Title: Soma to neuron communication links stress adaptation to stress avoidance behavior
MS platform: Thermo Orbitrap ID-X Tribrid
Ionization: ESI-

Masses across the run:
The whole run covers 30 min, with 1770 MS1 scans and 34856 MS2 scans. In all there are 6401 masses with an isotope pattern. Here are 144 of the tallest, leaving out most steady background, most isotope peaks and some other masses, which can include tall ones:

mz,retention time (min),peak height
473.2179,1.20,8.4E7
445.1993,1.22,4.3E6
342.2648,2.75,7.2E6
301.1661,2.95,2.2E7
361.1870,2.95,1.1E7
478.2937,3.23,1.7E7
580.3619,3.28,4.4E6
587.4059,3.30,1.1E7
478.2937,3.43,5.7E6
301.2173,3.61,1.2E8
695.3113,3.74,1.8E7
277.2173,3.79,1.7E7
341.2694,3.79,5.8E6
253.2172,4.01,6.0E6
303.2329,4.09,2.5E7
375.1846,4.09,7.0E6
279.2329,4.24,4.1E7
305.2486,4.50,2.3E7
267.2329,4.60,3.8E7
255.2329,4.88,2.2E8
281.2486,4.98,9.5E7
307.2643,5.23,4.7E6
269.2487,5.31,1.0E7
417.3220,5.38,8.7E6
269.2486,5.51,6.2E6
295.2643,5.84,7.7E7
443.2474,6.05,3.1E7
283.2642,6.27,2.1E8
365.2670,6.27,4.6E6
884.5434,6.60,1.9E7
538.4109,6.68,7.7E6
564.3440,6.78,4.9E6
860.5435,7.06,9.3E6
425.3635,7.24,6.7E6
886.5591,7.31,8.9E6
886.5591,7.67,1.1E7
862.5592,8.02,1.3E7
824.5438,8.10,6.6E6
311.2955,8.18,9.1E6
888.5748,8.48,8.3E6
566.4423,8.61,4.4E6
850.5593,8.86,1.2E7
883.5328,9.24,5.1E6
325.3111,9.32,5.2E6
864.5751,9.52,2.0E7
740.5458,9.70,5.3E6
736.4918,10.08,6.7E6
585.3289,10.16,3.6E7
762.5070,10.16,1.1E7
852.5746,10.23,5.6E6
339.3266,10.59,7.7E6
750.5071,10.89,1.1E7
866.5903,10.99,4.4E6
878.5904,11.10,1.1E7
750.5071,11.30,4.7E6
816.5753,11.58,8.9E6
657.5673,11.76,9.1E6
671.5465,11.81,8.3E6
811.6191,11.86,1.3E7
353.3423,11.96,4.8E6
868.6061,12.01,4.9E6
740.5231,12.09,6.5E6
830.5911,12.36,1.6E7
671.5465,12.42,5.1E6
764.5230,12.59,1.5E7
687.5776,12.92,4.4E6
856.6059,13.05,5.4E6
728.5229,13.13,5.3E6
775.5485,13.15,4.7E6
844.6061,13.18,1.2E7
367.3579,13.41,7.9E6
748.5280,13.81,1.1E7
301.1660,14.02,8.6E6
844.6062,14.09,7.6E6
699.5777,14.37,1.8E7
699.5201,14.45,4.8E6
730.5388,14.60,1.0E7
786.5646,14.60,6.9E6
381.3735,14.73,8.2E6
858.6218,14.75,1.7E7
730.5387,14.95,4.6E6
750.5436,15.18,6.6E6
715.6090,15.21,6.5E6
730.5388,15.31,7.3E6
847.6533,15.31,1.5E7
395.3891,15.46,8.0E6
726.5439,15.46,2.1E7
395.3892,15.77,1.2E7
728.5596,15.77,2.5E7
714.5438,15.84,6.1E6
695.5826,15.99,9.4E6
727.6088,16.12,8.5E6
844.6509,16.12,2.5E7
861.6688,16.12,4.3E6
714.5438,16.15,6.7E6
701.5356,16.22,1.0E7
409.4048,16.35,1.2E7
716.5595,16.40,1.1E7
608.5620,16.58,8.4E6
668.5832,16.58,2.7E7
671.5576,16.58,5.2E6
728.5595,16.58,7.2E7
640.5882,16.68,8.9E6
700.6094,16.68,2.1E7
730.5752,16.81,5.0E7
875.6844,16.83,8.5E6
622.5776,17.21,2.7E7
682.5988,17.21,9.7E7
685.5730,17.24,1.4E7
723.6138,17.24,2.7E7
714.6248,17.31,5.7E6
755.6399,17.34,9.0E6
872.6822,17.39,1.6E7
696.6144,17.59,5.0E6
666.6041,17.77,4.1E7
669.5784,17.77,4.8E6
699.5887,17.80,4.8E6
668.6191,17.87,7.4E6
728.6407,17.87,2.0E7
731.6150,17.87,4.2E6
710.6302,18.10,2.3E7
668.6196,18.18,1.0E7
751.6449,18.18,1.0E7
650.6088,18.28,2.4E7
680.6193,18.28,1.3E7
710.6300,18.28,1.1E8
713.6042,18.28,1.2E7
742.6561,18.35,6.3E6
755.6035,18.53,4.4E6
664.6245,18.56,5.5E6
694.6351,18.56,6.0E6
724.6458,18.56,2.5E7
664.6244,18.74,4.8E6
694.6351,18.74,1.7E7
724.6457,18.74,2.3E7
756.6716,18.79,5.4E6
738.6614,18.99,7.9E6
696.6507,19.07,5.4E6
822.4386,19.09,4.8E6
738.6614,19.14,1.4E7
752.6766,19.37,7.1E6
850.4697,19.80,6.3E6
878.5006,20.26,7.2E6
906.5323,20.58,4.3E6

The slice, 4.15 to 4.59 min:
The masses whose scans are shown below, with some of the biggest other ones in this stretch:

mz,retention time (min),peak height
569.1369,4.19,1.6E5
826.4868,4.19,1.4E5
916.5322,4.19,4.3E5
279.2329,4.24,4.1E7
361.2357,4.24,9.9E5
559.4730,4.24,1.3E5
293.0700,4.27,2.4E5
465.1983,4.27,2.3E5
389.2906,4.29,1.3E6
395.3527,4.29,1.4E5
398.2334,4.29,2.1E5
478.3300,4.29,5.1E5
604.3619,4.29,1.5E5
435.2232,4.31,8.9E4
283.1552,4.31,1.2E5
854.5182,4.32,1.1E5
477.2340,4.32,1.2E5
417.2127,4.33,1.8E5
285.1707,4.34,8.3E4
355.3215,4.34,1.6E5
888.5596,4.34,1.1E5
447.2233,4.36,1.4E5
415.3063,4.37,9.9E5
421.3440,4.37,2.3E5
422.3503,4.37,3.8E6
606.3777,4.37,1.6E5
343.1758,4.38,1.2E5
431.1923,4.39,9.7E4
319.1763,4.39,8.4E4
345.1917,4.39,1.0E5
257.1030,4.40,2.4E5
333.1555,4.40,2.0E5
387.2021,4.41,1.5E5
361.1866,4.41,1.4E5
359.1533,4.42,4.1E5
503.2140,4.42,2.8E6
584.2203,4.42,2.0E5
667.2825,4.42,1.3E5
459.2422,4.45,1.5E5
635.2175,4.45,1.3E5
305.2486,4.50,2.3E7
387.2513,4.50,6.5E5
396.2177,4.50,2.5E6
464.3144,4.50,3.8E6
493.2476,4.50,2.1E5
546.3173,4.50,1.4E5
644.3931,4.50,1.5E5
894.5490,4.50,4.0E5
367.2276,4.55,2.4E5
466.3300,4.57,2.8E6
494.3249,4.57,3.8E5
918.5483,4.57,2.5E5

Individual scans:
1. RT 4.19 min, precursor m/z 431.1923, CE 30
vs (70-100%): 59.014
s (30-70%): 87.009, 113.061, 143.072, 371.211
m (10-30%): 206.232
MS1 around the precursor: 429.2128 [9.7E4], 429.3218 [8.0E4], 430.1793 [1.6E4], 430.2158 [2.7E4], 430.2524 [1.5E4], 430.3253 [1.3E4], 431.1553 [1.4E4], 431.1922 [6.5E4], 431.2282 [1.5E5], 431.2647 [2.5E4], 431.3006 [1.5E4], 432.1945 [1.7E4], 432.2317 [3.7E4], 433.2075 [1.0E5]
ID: Ion formula C20H31O10-; adduct and structure open. (p = 0.95)

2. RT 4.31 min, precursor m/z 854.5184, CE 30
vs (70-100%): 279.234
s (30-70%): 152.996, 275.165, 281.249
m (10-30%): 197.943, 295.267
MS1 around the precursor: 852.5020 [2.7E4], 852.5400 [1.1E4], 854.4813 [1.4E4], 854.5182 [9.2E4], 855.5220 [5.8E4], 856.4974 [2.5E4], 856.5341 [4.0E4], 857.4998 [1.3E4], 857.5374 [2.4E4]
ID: Tentative composition C45H77NO12P-. This scan alone may not settle the call. (p = 0.77)

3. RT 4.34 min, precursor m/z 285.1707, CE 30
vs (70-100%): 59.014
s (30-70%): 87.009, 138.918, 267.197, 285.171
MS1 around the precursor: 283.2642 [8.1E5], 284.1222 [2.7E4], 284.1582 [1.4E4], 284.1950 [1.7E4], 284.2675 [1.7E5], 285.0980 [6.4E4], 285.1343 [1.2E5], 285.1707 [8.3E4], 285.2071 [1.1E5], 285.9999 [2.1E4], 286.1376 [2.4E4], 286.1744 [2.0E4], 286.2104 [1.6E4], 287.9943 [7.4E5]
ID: Tentative composition C15H25O5-. (p = 0.62) The spectrum may be mixed.

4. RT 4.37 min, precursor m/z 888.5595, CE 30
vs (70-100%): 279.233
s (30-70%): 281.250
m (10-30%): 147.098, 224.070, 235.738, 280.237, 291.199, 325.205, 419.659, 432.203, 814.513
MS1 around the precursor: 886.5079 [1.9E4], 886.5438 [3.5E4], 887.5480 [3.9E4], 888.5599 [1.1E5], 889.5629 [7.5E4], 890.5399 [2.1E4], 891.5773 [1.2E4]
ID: Tentative composition C46H83NO13P-. This scan alone may not settle the call. (p = 0.71)

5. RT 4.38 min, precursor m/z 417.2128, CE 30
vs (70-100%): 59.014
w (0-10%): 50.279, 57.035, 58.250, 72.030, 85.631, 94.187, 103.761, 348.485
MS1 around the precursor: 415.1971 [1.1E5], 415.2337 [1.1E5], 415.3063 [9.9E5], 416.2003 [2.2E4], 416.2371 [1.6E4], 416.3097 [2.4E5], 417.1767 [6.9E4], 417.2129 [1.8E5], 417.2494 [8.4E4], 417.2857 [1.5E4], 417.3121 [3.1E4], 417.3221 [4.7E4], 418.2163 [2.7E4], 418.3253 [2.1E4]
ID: Tentative composition C20H33O9-. (p = 0.81) The spectrum may be mixed.

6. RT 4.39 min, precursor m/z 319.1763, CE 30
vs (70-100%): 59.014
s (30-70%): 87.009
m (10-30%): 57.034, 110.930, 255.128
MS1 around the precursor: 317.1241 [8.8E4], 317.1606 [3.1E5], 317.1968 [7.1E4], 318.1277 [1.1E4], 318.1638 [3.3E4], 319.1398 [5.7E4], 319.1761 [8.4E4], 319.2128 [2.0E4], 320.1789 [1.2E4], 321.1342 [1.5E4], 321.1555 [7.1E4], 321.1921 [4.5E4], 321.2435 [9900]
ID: Tentative composition C15H27O7-. (p = 0.88)

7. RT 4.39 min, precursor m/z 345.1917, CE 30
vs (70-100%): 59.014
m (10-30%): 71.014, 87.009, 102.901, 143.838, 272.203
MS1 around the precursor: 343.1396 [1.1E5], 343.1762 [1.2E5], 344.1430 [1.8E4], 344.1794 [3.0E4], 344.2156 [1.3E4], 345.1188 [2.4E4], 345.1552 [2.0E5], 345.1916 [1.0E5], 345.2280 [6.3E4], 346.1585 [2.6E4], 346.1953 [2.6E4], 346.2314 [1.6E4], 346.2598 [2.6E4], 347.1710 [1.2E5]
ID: Tentative composition C17H29O7-. (p = 0.65) The spectrum may be mixed.

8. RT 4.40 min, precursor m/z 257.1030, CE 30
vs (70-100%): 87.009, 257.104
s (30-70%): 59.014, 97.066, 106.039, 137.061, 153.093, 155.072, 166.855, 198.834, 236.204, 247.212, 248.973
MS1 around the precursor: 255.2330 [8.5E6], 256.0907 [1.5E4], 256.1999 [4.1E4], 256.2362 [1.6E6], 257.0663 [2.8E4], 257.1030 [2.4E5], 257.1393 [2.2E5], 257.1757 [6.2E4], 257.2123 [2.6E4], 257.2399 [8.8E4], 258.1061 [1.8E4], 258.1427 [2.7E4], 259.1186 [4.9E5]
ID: Tentative composition C12H17O6-. (p = 0.50) The spectrum may be mixed.

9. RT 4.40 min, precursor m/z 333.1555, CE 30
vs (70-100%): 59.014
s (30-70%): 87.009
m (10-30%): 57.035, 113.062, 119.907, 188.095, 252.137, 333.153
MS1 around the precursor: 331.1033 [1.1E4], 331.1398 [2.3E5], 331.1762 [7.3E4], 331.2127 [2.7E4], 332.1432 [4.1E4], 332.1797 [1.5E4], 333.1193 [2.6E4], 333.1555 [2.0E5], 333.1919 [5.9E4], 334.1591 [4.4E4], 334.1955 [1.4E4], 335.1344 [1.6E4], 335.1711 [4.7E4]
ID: Tentative composition C15H25O8-. (p = 0.81)

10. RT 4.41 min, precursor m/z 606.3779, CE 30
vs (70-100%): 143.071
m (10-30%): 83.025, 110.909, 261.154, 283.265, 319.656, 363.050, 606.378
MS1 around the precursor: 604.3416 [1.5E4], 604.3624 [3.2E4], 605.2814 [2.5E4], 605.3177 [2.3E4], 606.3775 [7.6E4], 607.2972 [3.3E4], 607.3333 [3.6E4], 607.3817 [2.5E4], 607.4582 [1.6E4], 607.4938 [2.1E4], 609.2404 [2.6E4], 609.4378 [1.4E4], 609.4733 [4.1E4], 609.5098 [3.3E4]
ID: A weak lead: PE 25:1;O, C30H58NO9P, [M-H]-. This scan alone may not settle the call. (p = 0.60)

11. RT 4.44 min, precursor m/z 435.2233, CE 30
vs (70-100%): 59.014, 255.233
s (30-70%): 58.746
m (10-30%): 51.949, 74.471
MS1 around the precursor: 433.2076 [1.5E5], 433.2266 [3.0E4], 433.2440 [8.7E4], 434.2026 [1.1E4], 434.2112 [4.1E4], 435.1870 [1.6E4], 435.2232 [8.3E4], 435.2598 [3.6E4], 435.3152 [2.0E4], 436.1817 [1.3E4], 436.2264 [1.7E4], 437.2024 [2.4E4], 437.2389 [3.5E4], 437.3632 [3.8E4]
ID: Ion formula C20H35O10-; adduct and structure open. Another ion of the same compound would help confirm this. (p = 0.93)

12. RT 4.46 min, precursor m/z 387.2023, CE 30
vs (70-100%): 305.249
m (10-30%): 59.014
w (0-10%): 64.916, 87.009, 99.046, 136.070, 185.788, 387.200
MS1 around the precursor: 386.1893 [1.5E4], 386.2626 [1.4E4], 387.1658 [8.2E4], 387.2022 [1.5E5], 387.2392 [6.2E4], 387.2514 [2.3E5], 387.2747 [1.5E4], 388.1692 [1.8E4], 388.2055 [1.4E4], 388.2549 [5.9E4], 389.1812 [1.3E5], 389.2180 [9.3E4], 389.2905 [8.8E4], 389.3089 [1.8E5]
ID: Tentative composition C19H31O8-. This scan alone may not settle the call. Some main peaks are unassigned, so the spectrum may be mixed. The spectrum may be mixed.

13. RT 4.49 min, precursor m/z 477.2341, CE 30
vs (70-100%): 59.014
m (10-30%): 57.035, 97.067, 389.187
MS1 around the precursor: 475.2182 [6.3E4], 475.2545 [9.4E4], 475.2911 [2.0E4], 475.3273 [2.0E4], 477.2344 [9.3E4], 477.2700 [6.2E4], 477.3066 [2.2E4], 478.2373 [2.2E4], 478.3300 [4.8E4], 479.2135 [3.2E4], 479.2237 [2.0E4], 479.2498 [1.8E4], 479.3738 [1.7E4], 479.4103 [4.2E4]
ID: Tentative composition C22H37O11-. (p = 0.64)

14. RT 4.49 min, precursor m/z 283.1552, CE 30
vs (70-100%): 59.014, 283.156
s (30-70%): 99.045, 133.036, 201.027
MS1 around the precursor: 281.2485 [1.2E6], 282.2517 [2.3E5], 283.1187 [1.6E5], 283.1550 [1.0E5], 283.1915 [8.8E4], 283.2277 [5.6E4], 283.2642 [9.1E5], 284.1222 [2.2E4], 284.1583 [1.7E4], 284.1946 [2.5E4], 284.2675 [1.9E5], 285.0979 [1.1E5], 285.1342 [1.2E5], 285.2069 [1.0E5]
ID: Tentative composition C15H23O5-. (p = 0.70) The spectrum may be mixed.

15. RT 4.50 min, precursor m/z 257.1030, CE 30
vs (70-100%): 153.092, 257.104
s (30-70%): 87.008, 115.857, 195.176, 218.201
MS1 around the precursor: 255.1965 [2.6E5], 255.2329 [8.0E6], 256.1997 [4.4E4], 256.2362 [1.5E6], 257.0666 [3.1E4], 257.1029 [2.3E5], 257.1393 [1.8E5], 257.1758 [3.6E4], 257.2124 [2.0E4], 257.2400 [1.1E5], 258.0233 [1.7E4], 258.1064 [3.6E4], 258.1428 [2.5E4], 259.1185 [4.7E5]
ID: Tentative composition C12H17O6-. (p = 0.51) The spectrum may be mixed.

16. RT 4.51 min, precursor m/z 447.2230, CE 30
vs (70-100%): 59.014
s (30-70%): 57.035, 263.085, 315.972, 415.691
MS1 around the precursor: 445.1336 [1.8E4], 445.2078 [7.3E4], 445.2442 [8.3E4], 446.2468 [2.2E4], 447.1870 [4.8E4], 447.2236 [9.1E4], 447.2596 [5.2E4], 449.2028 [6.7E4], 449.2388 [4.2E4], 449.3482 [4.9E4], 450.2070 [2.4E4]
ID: Ion formula C21H35O10-; adduct and structure open. This scan alone may not settle the call. (p = 0.95) The spectrum may be mixed.

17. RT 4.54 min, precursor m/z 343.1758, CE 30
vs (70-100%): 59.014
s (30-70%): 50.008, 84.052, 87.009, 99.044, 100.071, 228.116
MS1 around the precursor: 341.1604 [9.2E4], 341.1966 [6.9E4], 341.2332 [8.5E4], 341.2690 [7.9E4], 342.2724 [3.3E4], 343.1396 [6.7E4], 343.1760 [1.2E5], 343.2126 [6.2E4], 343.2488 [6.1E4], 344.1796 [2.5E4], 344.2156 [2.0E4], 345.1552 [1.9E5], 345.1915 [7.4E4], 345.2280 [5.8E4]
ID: Tentative composition C17H27O7-. (p = 0.65) The spectrum may be mixed.

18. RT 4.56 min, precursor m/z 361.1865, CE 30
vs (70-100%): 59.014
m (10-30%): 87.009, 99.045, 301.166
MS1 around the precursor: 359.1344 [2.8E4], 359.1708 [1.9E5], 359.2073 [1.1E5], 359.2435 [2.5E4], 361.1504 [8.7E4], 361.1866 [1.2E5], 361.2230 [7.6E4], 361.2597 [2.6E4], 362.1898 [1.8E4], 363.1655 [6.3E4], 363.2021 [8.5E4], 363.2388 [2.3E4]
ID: Ion formula C17H29O8-; adduct and structure open. (p = 0.97)

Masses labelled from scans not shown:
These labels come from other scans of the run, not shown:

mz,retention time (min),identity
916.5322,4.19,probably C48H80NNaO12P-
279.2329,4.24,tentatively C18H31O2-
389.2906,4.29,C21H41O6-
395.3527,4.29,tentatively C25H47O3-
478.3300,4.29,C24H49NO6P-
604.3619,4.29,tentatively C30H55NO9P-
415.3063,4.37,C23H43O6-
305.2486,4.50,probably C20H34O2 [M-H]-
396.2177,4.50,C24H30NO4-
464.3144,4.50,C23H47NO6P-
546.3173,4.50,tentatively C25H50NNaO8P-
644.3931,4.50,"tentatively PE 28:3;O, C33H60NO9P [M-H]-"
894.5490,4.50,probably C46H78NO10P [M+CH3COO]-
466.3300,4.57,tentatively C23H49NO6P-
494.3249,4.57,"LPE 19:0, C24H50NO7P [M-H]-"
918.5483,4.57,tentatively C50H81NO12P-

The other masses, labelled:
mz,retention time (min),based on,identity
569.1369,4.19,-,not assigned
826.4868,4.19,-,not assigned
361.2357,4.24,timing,probably [M-H+CH3COONa]- of the molecule that gives 279.2329 (tentatively C18H32O2)
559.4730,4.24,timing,probably [2M-H]- of the molecule that gives 279.2329 (tentatively C18H32O2)
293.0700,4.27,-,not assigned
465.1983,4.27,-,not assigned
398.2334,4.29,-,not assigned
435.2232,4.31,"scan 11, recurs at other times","probably C20H35O10- (perhaps background, or a peak's tail)"
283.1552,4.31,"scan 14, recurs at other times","tentatively C15H23O5- (the spectrum may be mixed) (perhaps background, or a peak's tail)"
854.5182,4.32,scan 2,tentatively C45H77NO12P-
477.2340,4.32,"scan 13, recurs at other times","tentatively C22H37O11- (perhaps background, or a peak's tail)"
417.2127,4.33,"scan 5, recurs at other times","tentatively C20H33O9- (the spectrum may be mixed) (perhaps background, or a peak's tail)"
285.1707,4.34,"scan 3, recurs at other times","tentatively C15H25O5- (the spectrum may be mixed) (perhaps background, or a peak's tail)"
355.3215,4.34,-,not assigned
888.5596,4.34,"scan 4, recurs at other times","tentatively C46H83NO13P- (perhaps background, or a peak's tail)"
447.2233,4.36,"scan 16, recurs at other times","probably C21H35O10- (the spectrum may be mixed) (perhaps background, or a peak's tail)"
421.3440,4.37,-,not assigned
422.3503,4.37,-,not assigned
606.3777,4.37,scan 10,"tentatively PE 25:1;O, C30H58NO9P [M-H]-"
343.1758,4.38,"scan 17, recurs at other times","tentatively C17H27O7- (the spectrum may be mixed) (perhaps background, or a peak's tail)"
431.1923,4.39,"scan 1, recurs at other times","C20H31O10- (perhaps background, or a peak's tail)"
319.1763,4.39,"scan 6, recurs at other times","tentatively C15H27O7- (perhaps background, or a peak's tail)"
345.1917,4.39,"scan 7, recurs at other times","tentatively C17H29O7- (the spectrum may be mixed) (perhaps background, or a peak's tail)"
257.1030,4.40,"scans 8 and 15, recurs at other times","tentatively C12H17O6- (the spectrum may be mixed) (perhaps background, or a peak's tail)"
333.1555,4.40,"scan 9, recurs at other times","tentatively C15H25O8- (perhaps background, or a peak's tail)"
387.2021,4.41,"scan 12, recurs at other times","tentatively C19H31O8- (the spectrum may be mixed) (perhaps background, or a peak's tail)"
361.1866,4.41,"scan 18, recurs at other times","C17H29O8- (perhaps background, or a peak's tail)"
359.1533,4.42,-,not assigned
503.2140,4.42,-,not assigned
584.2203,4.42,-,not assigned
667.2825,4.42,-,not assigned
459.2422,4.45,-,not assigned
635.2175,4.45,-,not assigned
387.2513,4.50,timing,probably [M-H+CH3COONa]- of the molecule that gives 305.2486 (C20H34O2)
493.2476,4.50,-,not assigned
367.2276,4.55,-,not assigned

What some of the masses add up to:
- At 4.24 min, 3 masses probably come from one molecule, C18H32O2: 279.2329 [M-H]-, 361.2357 [M-H+CH3COONa]- and 559.4730 [2M-H]-.
- At 4.50 min, 2 masses probably come from one molecule, C20H34O2: 305.2486 [M-H]- and 387.2513 [M-H+CH3COONa]-.